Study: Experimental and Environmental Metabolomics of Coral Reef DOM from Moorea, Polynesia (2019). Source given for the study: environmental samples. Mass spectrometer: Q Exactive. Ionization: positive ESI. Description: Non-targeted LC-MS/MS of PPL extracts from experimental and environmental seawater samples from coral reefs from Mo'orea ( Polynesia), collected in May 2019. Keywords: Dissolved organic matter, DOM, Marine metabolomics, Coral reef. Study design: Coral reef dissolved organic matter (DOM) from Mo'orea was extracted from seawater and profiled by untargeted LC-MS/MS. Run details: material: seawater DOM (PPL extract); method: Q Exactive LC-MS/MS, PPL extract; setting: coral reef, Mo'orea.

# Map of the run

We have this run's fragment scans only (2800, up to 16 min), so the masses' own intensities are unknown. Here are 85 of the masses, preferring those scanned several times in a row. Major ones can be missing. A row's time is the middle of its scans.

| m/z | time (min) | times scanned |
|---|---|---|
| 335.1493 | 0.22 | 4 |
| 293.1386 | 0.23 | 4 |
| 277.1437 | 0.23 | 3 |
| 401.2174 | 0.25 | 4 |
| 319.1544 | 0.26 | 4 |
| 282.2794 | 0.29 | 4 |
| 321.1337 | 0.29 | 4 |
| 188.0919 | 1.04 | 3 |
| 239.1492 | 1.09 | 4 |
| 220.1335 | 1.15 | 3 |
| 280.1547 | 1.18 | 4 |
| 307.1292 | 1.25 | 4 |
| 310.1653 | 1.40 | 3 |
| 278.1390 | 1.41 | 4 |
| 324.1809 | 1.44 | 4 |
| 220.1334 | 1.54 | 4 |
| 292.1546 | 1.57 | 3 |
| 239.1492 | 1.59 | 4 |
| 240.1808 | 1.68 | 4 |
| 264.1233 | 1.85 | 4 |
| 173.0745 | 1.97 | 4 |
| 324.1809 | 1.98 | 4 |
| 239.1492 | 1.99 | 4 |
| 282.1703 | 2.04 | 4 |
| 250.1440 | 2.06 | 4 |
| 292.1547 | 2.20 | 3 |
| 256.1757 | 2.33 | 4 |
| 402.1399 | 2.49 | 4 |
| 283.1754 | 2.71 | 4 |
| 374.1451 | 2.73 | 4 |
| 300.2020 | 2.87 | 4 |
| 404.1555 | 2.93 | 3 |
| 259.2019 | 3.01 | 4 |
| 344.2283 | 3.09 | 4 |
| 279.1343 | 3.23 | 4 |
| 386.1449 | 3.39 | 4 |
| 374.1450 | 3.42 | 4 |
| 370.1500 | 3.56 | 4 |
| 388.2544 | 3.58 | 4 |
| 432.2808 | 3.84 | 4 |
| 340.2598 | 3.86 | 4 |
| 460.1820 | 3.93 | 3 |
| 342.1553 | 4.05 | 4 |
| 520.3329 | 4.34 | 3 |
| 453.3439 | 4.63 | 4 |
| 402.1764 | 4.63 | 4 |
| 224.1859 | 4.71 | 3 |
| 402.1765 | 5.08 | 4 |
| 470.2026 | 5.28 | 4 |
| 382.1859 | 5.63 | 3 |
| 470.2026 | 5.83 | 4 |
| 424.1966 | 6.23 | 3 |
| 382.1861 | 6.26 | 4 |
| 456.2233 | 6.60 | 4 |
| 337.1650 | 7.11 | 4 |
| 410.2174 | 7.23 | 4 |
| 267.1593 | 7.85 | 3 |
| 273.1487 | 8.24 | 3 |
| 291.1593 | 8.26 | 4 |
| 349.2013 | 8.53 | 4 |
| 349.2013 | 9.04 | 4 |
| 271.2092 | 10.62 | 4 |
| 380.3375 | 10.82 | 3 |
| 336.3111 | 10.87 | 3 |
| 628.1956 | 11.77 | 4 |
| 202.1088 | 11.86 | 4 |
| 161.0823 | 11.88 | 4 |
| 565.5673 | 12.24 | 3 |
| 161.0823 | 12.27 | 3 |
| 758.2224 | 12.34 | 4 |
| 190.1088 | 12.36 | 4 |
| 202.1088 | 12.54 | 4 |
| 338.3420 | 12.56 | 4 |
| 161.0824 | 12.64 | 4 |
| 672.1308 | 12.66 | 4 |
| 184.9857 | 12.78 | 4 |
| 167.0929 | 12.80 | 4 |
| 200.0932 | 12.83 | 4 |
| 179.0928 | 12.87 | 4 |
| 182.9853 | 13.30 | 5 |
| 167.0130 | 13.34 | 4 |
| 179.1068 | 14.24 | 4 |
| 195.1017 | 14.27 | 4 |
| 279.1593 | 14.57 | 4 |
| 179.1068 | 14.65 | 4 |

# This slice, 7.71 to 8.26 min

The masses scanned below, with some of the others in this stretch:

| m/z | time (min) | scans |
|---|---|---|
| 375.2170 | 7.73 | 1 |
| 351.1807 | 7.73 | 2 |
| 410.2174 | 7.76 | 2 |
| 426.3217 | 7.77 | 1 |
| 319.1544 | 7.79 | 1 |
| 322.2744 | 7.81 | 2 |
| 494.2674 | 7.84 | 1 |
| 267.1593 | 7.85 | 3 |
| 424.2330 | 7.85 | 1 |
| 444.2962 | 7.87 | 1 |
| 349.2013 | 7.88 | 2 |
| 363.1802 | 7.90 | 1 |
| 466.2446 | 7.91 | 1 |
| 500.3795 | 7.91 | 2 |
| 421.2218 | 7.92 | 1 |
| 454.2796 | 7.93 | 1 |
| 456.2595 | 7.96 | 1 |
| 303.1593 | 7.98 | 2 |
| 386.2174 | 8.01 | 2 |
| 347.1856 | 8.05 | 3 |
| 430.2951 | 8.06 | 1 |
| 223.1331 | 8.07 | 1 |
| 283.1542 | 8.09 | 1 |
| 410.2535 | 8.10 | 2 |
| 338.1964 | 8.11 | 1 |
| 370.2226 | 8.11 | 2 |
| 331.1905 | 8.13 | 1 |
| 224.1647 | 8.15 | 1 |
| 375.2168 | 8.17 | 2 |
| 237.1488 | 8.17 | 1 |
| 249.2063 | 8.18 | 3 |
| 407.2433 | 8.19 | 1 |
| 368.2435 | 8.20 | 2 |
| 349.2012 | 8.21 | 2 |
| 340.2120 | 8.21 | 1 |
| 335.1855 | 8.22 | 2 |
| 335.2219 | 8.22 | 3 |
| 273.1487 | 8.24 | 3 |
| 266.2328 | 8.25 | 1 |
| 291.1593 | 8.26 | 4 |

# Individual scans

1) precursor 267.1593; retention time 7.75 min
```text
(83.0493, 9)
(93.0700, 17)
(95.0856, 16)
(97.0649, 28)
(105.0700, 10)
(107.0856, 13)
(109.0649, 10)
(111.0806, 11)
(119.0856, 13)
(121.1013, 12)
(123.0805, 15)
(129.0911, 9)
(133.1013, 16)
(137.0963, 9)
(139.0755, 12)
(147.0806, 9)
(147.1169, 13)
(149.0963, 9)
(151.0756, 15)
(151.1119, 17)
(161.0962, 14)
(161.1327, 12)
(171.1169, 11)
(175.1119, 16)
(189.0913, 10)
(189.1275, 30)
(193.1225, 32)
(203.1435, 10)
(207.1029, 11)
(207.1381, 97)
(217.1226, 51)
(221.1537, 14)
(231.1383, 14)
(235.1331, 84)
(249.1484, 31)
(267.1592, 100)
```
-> Ion formula C15H23O4+; adduct and structure open.
Peaks: 83.0493: C5H7O+; 93.0700: C7H9+; 95.0856: C7H11+; 97.0649: C6H9O+; 105.0700: C8H9+; 107.0856: C8H11+; 109.0649: C7H9O+; 111.0806: C7H11O+; 119.0856: C9H11+; 121.1013: C9H13+; 123.0805: C8H11O+; 129.0911: C7H13O2+; 133.1013: C10H13+; 137.0963: C9H13O+; 139.0755: C8H11O2+; 147.0806: C10H11O+; 147.1169: C11H15+; 149.0963: C10H13O+; 151.0756: C9H11O2+; 151.1119: C10H15O+; 161.0962: C11H13O+; 161.1327: C12H17+; 171.1169: C13H15+; 175.1119: C12H15O+ (C3H8O3 lost); 189.0913: C12H13O2+; 189.1275: C13H17O+ (C2H6O3 lost); 193.1225: C12H17O2+ (C3H6O2 lost); 203.1435: C14H19O+ (CH2O2 + H2O lost); 207.1381: C13H19O2+ (C2H4O2 lost); 217.1226: C14H17O2+; 221.1537: C14H21O2+ (CH2O2 lost); 231.1383: C15H19O2+ (2 H2O lost); 235.1331: C14H19O3+ (CH4O lost); 249.1484: C15H21O3+ (H2O lost); 267.1592: C15H23O4+ precursor

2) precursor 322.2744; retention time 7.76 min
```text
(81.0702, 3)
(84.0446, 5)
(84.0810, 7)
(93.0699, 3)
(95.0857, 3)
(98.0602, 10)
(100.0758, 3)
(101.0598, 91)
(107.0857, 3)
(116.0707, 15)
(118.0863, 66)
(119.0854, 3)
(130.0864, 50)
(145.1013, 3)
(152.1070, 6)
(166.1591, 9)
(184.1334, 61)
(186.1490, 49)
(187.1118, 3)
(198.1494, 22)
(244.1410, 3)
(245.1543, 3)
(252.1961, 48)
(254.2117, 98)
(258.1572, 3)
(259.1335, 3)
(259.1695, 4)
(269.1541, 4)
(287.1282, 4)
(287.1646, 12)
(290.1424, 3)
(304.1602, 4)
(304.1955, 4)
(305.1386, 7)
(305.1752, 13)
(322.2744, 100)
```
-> C20H36NO2+; most likely C20H35NO2 as [M+H]+. No structure assigned.
Peaks: 84.0446: C4H6NO+; 84.0810: C5H10N+; 98.0602: C5H8NO+; 101.0598: C5H9O2+; 116.0707: C5H10NO2+; 118.0863: C5H12NO2+; 130.0864: C6H12NO2+; 152.1070: C9H14NO+; 166.1591: C11H20N+; 184.1334: C10H18NO2+; 186.1490: C10H20NO2+; 198.1494: C11H20NO2+; 252.1961: C15H26NO2+ (C5H10 lost); 254.2117: C15H28NO2+ (C5H8 lost); 322.2744: C20H36NO2+ precursor

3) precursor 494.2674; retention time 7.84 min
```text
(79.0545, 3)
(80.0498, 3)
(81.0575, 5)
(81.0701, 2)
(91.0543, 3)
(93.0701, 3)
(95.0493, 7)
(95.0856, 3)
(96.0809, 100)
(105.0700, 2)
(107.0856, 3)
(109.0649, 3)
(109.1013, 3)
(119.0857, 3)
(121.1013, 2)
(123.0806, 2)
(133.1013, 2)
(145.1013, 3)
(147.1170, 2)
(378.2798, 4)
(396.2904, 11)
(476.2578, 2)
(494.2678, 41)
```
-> Losses from the precursor: H3PO4 to 396.2904. Candidate ion formulas, none certain: C26H41NO6P+, score 0.89. If right, neutral C26H40NO6P, [M+H]+. If C26H41NO6P+: fragment formulas: 396.2904 C26H38NO2+, 96.0809 C6H10N+, 95.0493 C6H7O+. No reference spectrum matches.

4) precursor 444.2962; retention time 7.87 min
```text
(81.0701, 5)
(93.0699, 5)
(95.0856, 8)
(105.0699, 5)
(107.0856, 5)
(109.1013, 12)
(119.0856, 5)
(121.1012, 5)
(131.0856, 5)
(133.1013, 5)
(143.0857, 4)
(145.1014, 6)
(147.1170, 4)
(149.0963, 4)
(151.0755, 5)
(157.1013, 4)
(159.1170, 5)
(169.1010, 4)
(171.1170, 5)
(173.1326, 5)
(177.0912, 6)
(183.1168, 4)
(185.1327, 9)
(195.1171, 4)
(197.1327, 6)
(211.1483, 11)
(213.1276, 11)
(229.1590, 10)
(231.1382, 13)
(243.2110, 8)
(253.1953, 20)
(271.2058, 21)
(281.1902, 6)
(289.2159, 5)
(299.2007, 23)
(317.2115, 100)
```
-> C23H42NO7+; most likely C23H38O7 as [M+NH4]+. No structure assigned.
Peaks: 81.0701: C6H9+; 93.0699: C7H9+; 95.0856: C7H11+; 105.0699: C8H9+; 107.0856: C8H11+; 109.1013: C8H13+; 119.0856: C9H11+; 121.1012: C9H13+; 131.0856: C10H11+; 133.1013: C10H13+; 145.1014: C11H13+; 147.1170: C11H15+; 149.0963: C10H13O+; 151.0755: C9H11O2+; 157.1013: C12H13+; 159.1170: C12H15+; 169.1010: C13H13+; 171.1170: C13H15+; 173.1326: C13H17+; 177.0912: C11H13O2+; 183.1168: C14H15+; 185.1327: C14H17+; 195.1171: C15H15+; 197.1327: C15H17+; 211.1483: C16H19+; 213.1276: C15H17O+; 229.1590: C16H21O+; 231.1382: C15H19O2+; 243.2110: C18H27+; 281.1902: C20H25O+; 299.2007: C20H27O2+; 317.2115: C20H29O3+

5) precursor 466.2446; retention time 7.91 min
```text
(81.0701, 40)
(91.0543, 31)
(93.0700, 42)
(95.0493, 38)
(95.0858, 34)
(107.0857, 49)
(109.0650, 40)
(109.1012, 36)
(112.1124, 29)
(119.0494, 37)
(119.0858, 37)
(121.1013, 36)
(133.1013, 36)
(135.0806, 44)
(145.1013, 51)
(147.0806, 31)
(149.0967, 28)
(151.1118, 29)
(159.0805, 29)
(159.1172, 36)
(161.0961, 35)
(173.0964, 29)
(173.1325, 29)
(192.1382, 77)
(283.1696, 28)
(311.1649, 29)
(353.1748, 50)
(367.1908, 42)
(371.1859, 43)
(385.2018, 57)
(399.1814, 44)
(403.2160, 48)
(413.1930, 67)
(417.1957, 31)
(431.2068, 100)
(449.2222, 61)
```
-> Tentative composition C24H36NO8+.
Peaks: 81.0701: C6H9+; 91.0543: C7H7+; 93.0700: C7H9+; 95.0493: C6H7O+; 95.0858: C7H11+; 107.0857: C8H11+; 109.0650: C7H9O+; 109.1012: C8H13+; 119.0494: C8H7O+; 119.0858: C9H11+; 121.1013: C9H13+; 133.1013: C10H13+; 135.0806: C9H11O+; 145.1013: C11H13+; 147.0806: C10H11O+; 149.0967: C10H13O+; 151.1118: C10H15O+; 159.0805: C11H11O+; 159.1172: C12H15+; 161.0961: C11H13O+; 173.0964: C12H13O+; 173.1325: C13H17+; 192.1382: C12H18NO+; 283.1696: C19H23O2+; 353.1748: C22H25O4+; 367.1908: C23H27O4+; 371.1859: C22H27O5+; 385.2018: C23H29O5+; 399.1814: C23H27O6+; 431.2068: C24H31O7+ (H2O + NH3 lost)

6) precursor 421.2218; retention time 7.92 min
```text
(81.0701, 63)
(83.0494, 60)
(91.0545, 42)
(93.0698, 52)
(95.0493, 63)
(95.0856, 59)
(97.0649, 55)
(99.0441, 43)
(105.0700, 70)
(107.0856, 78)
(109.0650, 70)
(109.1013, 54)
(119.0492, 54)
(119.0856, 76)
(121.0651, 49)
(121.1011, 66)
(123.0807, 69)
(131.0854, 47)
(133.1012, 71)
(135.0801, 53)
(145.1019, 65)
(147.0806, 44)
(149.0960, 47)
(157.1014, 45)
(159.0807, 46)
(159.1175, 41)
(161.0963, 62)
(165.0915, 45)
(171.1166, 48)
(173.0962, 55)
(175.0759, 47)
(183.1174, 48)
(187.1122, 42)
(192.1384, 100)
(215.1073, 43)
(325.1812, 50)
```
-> Ion formula C23H33O7+; adduct and structure open. This scan alone may not settle the call.
Peaks: 81.0701: C6H9+; 83.0494: C5H7O+; 91.0545: C7H7+; 93.0698: C7H9+; 95.0493: C6H7O+; 95.0856: C7H11+; 97.0649: C6H9O+; 99.0441: C5H7O2+; 105.0700: C8H9+; 107.0856: C8H11+; 109.0650: C7H9O+; 109.1013: C8H13+; 119.0492: C8H7O+; 119.0856: C9H11+; 121.0651: C8H9O+; 121.1011: C9H13+; 123.0807: C8H11O+; 131.0854: C10H11+; 133.1012: C10H13+; 135.0801: C9H11O+; 145.1019: C11H13+; 147.0806: C10H11O+; 149.0960: C10H13O+; 157.1014: C12H13+; 159.0807: C11H11O+; 159.1175: C12H15+; 161.0963: C11H13O+; 165.0915: C10H13O2+; 171.1166: C13H15+; 173.0962: C12H13O+; 175.0759: C11H11O2+; 183.1174: C14H15+; 187.1122: C13H15O+; 215.1073: C14H15O2+; 325.1812: C21H25O3+

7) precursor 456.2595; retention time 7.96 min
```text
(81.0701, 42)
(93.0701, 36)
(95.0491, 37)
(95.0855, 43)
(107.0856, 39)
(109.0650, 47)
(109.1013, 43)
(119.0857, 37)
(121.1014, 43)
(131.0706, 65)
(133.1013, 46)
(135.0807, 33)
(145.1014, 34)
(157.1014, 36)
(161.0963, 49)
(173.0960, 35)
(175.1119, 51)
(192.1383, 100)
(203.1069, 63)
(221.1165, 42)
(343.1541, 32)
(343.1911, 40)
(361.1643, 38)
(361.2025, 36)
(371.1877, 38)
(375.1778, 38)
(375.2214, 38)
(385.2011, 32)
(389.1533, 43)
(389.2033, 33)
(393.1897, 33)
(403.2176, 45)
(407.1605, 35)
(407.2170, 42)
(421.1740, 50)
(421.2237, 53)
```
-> Tentative composition C23H38NO8+.
Peaks: 81.0701: C6H9+; 93.0701: C7H9+; 95.0491: C6H7O+; 95.0855: C7H11+; 107.0856: C8H11+; 109.0650: C7H9O+; 109.1013: C8H13+; 119.0857: C9H11+; 121.1014: C9H13+; 131.0706: C6H11O3+; 133.1013: C10H13+; 135.0807: C9H11O+; 145.1014: C11H13+; 157.1014: C12H13+; 161.0963: C11H13O+; 173.0960: C12H13O+; 175.1119: C12H15O+; 192.1383: C12H18NO+; 203.1069: C13H15O2+; 221.1165: C13H17O3+; 343.1541: C20H23O5+; 343.1911: C21H27O4+; 361.1643: C20H25O6+; 361.2025: C21H29O5+; 385.2011: C23H29O5+; 421.2237: C23H33O7+ (H2O + NH3 lost)

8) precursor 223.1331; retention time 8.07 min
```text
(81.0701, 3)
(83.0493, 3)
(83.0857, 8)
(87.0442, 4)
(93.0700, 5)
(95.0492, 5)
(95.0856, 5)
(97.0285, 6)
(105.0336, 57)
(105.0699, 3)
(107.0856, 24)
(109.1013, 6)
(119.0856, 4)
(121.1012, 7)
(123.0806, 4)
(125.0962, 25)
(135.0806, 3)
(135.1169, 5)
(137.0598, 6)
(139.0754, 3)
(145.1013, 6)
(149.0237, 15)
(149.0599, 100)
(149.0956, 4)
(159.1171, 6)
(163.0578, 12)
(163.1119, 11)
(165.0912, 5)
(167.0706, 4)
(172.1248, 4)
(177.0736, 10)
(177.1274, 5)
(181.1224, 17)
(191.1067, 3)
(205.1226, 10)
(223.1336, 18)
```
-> Ion formula C13H19O3+; adduct and structure open.
Peaks: 83.0857: C6H11+; 93.0700: C7H9+; 95.0492: C6H7O+; 95.0856: C7H11+; 97.0285: C5H5O2+; 105.0336: C7H5O+; 107.0856: C8H11+; 109.1013: C8H13+; 119.0856: C9H11+; 121.1012: C9H13+; 125.0962: C8H13O+ (C5H6O2 lost); 135.1169: C10H15+ (C3H4O3 lost); 137.0598: C8H9O2+ (C5H10O lost); 145.1013: C11H13+ (C2H6O3 lost); 149.0599: C9H9O2+ (C4H10O lost); 159.1171: C12H15+ (CH2O2 + H2O lost); 163.1119: C11H15O+ (C2H4O2 lost); 165.0912: C10H13O2+ (C3H6O lost); 177.1274: C12H17O+ (CH2O2 lost); 181.1224: C11H17O2+ (C2H2O lost); 205.1226: C13H17O2+ (H2O lost); 223.1336: C13H19O3+ precursor

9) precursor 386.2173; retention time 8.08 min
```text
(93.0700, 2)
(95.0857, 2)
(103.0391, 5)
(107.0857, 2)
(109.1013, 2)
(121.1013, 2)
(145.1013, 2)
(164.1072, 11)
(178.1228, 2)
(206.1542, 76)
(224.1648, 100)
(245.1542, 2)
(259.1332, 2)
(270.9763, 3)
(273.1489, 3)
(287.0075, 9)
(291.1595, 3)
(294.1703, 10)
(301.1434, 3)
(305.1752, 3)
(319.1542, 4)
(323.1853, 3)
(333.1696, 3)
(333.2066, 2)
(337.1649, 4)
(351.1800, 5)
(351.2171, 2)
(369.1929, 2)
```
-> C19H32NO7+; most likely C19H31NO7 as [M+H]+. No structure assigned.
Peaks: 103.0391: C4H7O3+; 164.1072: C10H14NO+; 206.1542: C13H20NO+; 224.1648: C13H22NO2+; 294.1703: C16H24NO4+ (C3H8O3 lost); 351.1800: C19H27O6+ (H2O + NH3 lost)

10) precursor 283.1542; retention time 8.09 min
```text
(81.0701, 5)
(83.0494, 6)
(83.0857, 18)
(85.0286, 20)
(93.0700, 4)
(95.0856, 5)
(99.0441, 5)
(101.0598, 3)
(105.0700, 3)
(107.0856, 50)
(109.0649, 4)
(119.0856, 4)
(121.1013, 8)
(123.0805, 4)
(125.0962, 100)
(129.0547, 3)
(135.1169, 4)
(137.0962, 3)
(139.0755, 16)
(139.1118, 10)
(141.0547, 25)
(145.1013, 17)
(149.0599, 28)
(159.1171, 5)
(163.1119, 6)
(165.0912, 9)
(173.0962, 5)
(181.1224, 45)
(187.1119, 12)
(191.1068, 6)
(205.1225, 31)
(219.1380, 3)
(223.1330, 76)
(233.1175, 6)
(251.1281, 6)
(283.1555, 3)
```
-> Ion formula C15H23O5+; adduct and structure open.
Peaks: 81.0701: C6H9+; 83.0494: C5H7O+; 83.0857: C6H11+; 85.0286: C4H5O2+; 95.0856: C7H11+; 99.0441: C5H7O2+; 107.0856: C8H11+; 121.1013: C9H13+; 123.0805: C8H11O+; 125.0962: C8H13O+; 139.0755: C8H11O2+; 139.1118: C9H15O+; 141.0547: C7H9O3+; 145.1013: C11H13+; 149.0599: C9H9O2+; 159.1171: C12H15+; 163.1119: C11H15O+; 165.0912: C10H13O2+; 173.0962: C12H13O+; 181.1224: C11H17O2+; 187.1119: C13H15O+; 191.1068: C12H15O2+ (C3H8O3 lost); 205.1225: C13H17O2+ (C2H6O3 lost); 223.1330: C13H19O3+ (C2H4O2 lost); 233.1175: C14H17O3+; 251.1281: C14H19O4+ (CH4O lost); 283.1555: C15H23O5+ precursor

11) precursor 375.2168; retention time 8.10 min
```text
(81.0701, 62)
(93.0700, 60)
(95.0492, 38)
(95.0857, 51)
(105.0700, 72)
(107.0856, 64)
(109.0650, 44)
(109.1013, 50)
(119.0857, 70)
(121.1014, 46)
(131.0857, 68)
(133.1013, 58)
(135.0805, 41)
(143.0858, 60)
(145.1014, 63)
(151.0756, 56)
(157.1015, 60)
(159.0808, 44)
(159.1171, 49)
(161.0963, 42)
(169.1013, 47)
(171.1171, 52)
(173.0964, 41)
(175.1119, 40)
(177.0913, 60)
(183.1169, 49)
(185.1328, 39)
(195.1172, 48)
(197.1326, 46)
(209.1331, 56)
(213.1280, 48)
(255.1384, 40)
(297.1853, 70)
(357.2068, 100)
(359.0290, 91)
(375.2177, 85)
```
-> C22H31O5+; most likely C22H30O5 as [M+H]+. No structure assigned.
Peaks: 81.0701: C6H9+; 93.0700: C7H9+; 95.0492: C6H7O+; 95.0857: C7H11+; 105.0700: C8H9+; 107.0856: C8H11+; 109.0650: C7H9O+; 109.1013: C8H13+; 119.0857: C9H11+; 121.1014: C9H13+; 131.0857: C10H11+; 133.1013: C10H13+; 135.0805: C9H11O+; 143.0858: C11H11+; 145.1014: C11H13+; 151.0756: C9H11O2+; 157.1015: C12H13+; 159.0808: C11H11O+; 159.1171: C12H15+; 161.0963: C11H13O+; 169.1013: C13H13+; 171.1171: C13H15+; 173.0964: C12H13O+; 175.1119: C12H15O+; 177.0913: C11H13O2+; 183.1169: C14H15+; 185.1328: C14H17+; 195.1172: C15H15+; 197.1326: C15H17+; 209.1331: C16H17+; 213.1280: C15H17O+; 255.1384: C17H19O2+; 297.1853: C20H25O2+ (C2H6O3 lost); 357.2068: C22H29O4+ (H2O lost); 375.2177: C22H31O5+ precursor

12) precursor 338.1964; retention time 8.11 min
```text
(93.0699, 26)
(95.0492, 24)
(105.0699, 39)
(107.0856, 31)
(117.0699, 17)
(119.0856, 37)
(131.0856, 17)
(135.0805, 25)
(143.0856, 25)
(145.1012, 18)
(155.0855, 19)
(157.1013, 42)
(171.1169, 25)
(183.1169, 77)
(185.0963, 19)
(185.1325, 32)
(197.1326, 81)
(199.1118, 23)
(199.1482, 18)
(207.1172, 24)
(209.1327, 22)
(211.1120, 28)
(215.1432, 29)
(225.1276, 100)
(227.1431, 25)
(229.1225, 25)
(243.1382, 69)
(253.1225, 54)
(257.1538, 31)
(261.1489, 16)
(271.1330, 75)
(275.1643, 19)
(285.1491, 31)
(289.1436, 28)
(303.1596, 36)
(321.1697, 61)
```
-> C18H28NO5+; most likely C18H24O5 as [M+NH4]+. No structure assigned.
Peaks: 93.0699: C7H9+; 95.0492: C6H7O+; 105.0699: C8H9+; 107.0856: C8H11+; 117.0699: C9H9+; 119.0856: C9H11+; 131.0856: C10H11+; 135.0805: C9H11O+; 143.0856: C11H11+; 145.1012: C11H13+; 155.0855: C12H11+; 157.1013: C12H13+; 171.1169: C13H15+; 183.1169: C14H15+; 185.0963: C13H13O+; 185.1325: C14H17+; 197.1326: C15H17+; 199.1482: C15H19+; 207.1172: C16H15+; 209.1327: C16H17+; 211.1120: C15H15O+; 215.1432: C15H19O+; 225.1276: C16H17O+; 227.1431: C16H19O+; 229.1225: C15H17O2+; 243.1382: C16H19O2+; 253.1225: C17H17O2+; 257.1538: C17H21O2+; 261.1489: C16H21O3+ (C2H7NO2 lost); 271.1330: C17H19O3+; 275.1643: C17H23O3+ (CH5NO2 lost); 285.1491: C18H21O3+ (2 H2O + NH3 lost); 289.1436: C17H21O4+; 303.1596: C18H23O4+ (H2O + NH3 lost); 321.1697: C18H25O5+ (NH3 lost)

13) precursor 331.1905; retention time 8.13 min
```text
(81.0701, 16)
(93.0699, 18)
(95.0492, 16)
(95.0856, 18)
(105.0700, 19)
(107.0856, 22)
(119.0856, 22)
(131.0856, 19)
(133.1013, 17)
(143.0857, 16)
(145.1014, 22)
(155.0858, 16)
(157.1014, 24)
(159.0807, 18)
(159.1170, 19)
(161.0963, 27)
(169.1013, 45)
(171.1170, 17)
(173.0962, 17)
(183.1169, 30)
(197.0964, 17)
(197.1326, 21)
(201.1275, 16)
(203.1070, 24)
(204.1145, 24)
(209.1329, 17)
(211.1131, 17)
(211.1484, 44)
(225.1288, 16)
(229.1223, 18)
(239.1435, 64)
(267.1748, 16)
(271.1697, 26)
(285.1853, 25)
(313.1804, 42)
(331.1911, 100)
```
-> Ion formula C20H27O4+; adduct and structure open.
Peaks: 81.0701: C6H9+; 93.0699: C7H9+; 95.0492: C6H7O+; 95.0856: C7H11+; 105.0700: C8H9+; 107.0856: C8H11+; 119.0856: C9H11+; 131.0856: C10H11+; 133.1013: C10H13+; 143.0857: C11H11+; 145.1014: C11H13+; 155.0858: C12H11+; 157.1014: C12H13+; 159.0807: C11H11O+; 159.1170: C12H15+; 161.0963: C11H13O+; 169.1013: C13H13+; 171.1170: C13H15+; 173.0962: C12H13O+; 183.1169: C14H15+; 197.0964: C14H13O+; 197.1326: C15H17+; 201.1275: C14H17O+; 203.1070: C13H15O2+; 204.1145: C13H16O2+•; 209.1329: C16H17+; 211.1484: C16H19+; 229.1223: C15H17O2+; 239.1435: C17H19O+ (C3H8O3 lost); 267.1748: C19H23O+ (CH2O2 + H2O lost); 271.1697: C18H23O2+ (C2H4O2 lost); 285.1853: C19H25O2+ (CH2O2 lost); 313.1804: C20H25O3+ (H2O lost); 331.1911: C20H27O4+ precursor

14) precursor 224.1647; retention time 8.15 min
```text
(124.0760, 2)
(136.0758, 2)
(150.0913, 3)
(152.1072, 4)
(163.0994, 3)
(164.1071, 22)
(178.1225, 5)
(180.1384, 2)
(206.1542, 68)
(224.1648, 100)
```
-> Ion formula C13H22NO2+; adduct and structure open.
Peaks: 150.0913: C9H12NO+ (C4H10O lost); 152.1072: C9H14NO+ (C4H8O lost); 164.1071: C10H14NO+ (C3H8O lost); 178.1225: C11H16NO+ (C2H6O lost); 206.1542: C13H20NO+ (H2O lost); 224.1648: C13H22NO2+ precursor

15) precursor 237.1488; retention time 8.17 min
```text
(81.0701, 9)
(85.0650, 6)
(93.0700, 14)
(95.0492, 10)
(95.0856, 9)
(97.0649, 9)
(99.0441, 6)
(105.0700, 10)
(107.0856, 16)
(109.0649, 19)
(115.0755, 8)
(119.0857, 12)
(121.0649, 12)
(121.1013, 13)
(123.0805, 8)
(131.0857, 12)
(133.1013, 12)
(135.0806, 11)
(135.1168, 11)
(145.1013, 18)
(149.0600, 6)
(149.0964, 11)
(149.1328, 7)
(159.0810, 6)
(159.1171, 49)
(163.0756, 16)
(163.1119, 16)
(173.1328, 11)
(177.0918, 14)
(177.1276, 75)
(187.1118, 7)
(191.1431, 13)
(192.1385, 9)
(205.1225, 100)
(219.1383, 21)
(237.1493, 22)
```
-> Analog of Methyl jasmonate (CCC=CCC1C(=O)CCC1CC(=O)OC); mass difference +12.0000, +C. (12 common, 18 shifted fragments) Ion C14H21O3+, neutral C14H20O3. The link is tentative.
Peaks: 81.0701: C6H9+; 85.0650: C5H9O+; 93.0700: C7H9+; 95.0492: C6H7O+; 95.0856: C7H11+; 97.0649: C6H9O+; 105.0700: C8H9+; 107.0856: C8H11+; 109.0649: C7H9O+; 119.0857: C9H11+; 121.0649: C8H9O+; 121.1013: C9H13+; 123.0805: C8H11O+; 131.0857: C10H11+; 133.1013: C10H13+; 135.0806: C9H11O+; 135.1168: C10H15+; 145.1013: C11H13+ (C3H8O3 lost); 149.0600: C9H9O2+ (C5H12O lost); 149.0964: C10H13O+ (C4H8O2 lost); 149.1328: C11H17+ (C3H4O3 lost); 159.1171: C12H15+ (C2H6O3 lost); 163.0756: C10H11O2+ (C4H10O lost); 163.1119: C11H15O+ (C3H6O2 lost); 173.1328: C13H17+ (CH2O2 + H2O lost); 177.0918: C11H13O2+ (C3H8O lost); 177.1276: C12H17O+ (C2H4O2 lost); 187.1118: C13H15O+; 205.1225: C13H17O2+ (CH4O lost); 219.1383: C14H19O2+ (H2O lost); 237.1493: C14H21O3+ precursor

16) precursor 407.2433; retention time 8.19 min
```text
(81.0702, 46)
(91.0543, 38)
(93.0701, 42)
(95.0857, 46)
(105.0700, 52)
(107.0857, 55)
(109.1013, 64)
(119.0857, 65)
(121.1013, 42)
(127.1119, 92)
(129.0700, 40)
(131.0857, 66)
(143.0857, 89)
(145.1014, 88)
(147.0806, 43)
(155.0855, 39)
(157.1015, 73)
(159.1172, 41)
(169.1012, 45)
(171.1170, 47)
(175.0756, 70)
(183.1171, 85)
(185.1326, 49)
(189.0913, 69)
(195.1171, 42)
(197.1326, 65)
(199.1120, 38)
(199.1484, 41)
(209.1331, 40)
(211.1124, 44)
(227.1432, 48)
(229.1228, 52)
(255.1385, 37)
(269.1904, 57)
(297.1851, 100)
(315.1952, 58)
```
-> C23H35O6+; most likely C23H34O6 as [M+H]+. No structure assigned.
Peaks: 81.0702: C6H9+; 91.0543: C7H7+; 93.0701: C7H9+; 95.0857: C7H11+; 105.0700: C8H9+; 107.0857: C8H11+; 109.1013: C8H13+; 119.0857: C9H11+; 121.1013: C9H13+; 127.1119: C8H15O+; 129.0700: C10H9+; 131.0857: C10H11+; 143.0857: C11H11+; 145.1014: C11H13+; 147.0806: C10H11O+; 155.0855: C12H11+; 157.1015: C12H13+; 159.1172: C12H15+; 169.1012: C13H13+; 171.1170: C13H15+; 175.0756: C11H11O2+; 183.1171: C14H15+; 185.1326: C14H17+; 189.0913: C12H13O2+; 195.1171: C15H15+; 197.1326: C15H17+; 199.1120: C14H15O+; 199.1484: C15H19+; 209.1331: C16H17+; 211.1124: C15H15O+; 227.1432: C16H19O+; 229.1228: C15H17O2+; 269.1904: C19H25O+; 297.1851: C20H25O2+; 315.1952: C20H27O3+ (C3H8O3 lost)

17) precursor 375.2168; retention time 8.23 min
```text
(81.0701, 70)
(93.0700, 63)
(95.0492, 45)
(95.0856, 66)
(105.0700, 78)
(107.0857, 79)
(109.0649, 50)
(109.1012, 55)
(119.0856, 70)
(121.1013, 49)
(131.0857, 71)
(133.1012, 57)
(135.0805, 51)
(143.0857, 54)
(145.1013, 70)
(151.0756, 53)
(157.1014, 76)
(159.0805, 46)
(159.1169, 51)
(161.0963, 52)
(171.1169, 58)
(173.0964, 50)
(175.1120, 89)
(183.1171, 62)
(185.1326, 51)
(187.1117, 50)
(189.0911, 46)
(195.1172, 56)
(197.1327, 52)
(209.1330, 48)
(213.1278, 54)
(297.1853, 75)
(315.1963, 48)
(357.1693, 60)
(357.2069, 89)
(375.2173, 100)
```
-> Ion formula C22H31O5+; adduct and structure open.
Peaks: 81.0701: C6H9+; 93.0700: C7H9+; 95.0492: C6H7O+; 95.0856: C7H11+; 105.0700: C8H9+; 107.0857: C8H11+; 109.0649: C7H9O+; 109.1012: C8H13+; 119.0856: C9H11+; 121.1013: C9H13+; 131.0857: C10H11+; 133.1012: C10H13+; 135.0805: C9H11O+; 143.0857: C11H11+; 145.1013: C11H13+; 151.0756: C9H11O2+; 157.1014: C12H13+; 159.0805: C11H11O+; 159.1169: C12H15+; 161.0963: C11H13O+; 171.1169: C13H15+; 173.0964: C12H13O+; 175.1120: C12H15O+; 183.1171: C14H15+; 185.1326: C14H17+; 187.1117: C13H15O+; 189.0911: C12H13O2+; 195.1172: C15H15+; 197.1327: C15H17+; 209.1330: C16H17+; 213.1278: C15H17O+; 297.1853: C20H25O2+ (C2H6O3 lost); 315.1963: C20H27O3+ (C2H4O2 lost); 357.2069: C22H29O4+ (H2O lost); 375.2173: C22H31O5+ precursor

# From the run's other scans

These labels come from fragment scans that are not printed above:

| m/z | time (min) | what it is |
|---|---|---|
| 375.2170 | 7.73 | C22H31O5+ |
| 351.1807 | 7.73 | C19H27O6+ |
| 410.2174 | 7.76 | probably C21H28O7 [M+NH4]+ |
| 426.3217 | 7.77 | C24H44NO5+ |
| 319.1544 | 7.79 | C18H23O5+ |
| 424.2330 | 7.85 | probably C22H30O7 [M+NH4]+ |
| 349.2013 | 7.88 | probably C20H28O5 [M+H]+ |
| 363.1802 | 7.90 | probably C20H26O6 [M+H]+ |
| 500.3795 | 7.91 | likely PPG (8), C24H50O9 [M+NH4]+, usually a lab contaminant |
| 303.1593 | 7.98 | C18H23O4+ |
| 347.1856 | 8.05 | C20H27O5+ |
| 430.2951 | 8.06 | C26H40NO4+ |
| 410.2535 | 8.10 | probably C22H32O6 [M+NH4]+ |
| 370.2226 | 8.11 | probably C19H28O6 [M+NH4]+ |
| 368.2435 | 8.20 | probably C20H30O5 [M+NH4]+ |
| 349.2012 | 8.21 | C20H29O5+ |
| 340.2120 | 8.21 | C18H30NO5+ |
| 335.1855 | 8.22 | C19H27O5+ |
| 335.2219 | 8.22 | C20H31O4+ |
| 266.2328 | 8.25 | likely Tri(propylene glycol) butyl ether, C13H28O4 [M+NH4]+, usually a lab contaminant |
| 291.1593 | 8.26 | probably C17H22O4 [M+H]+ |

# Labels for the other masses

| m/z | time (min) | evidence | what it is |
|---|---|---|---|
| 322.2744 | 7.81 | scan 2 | probably C20H35NO2 [M+H]+ |
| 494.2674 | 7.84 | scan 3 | no label |
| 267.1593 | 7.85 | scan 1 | C15H23O4+ |
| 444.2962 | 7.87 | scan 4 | probably C23H38O7 [M+NH4]+ |
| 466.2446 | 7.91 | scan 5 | tentatively C24H36NO8+ |
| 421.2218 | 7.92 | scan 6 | probably C23H33O7+ |
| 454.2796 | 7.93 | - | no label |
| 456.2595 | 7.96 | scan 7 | tentatively C23H38NO8+ |
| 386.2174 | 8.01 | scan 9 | probably C19H31NO7 [M+H]+ |
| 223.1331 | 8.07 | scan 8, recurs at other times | C13H19O3+ (perhaps background, or a peak's tail) |
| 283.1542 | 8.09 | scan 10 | C15H23O5+ |
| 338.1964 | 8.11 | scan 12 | probably C18H24O5 [M+NH4]+ |
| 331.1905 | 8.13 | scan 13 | C20H27O4+ |
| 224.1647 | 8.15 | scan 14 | C13H22NO2+ |
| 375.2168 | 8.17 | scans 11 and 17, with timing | probably [M+H-H2O]+ of the molecule that gives 410.2535 (C22H32O6) |
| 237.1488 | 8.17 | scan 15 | C14H21O3+ |
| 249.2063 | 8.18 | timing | probably [M+H]+ of the molecule that gives 266.2328 (likely Tri(propylene glycol) butyl ether), usually a lab contaminant |
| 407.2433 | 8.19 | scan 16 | probably C23H34O6 [M+H]+ |
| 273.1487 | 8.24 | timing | probably [M+H-H2O]+ of the molecule that gives 291.1593 (C17H22O4) |

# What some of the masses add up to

- At 8.10 min, 2 masses probably come from one molecule, C22H32O6: 410.2535 [M+NH4]+ and 375.2168 [M+H-H2O]+.
- At 8.25 min, 2 masses probably come from one molecule, likely Tri(propylene glycol) butyl ether (C13H28O4), usually a lab contaminant: 266.2328 [M+NH4]+ and 249.2063 [M+H]+.
- At 8.26 min, 2 masses probably come from one molecule, C17H22O4: 291.1593 [M+H]+ and 273.1487 [M+H-H2O]+.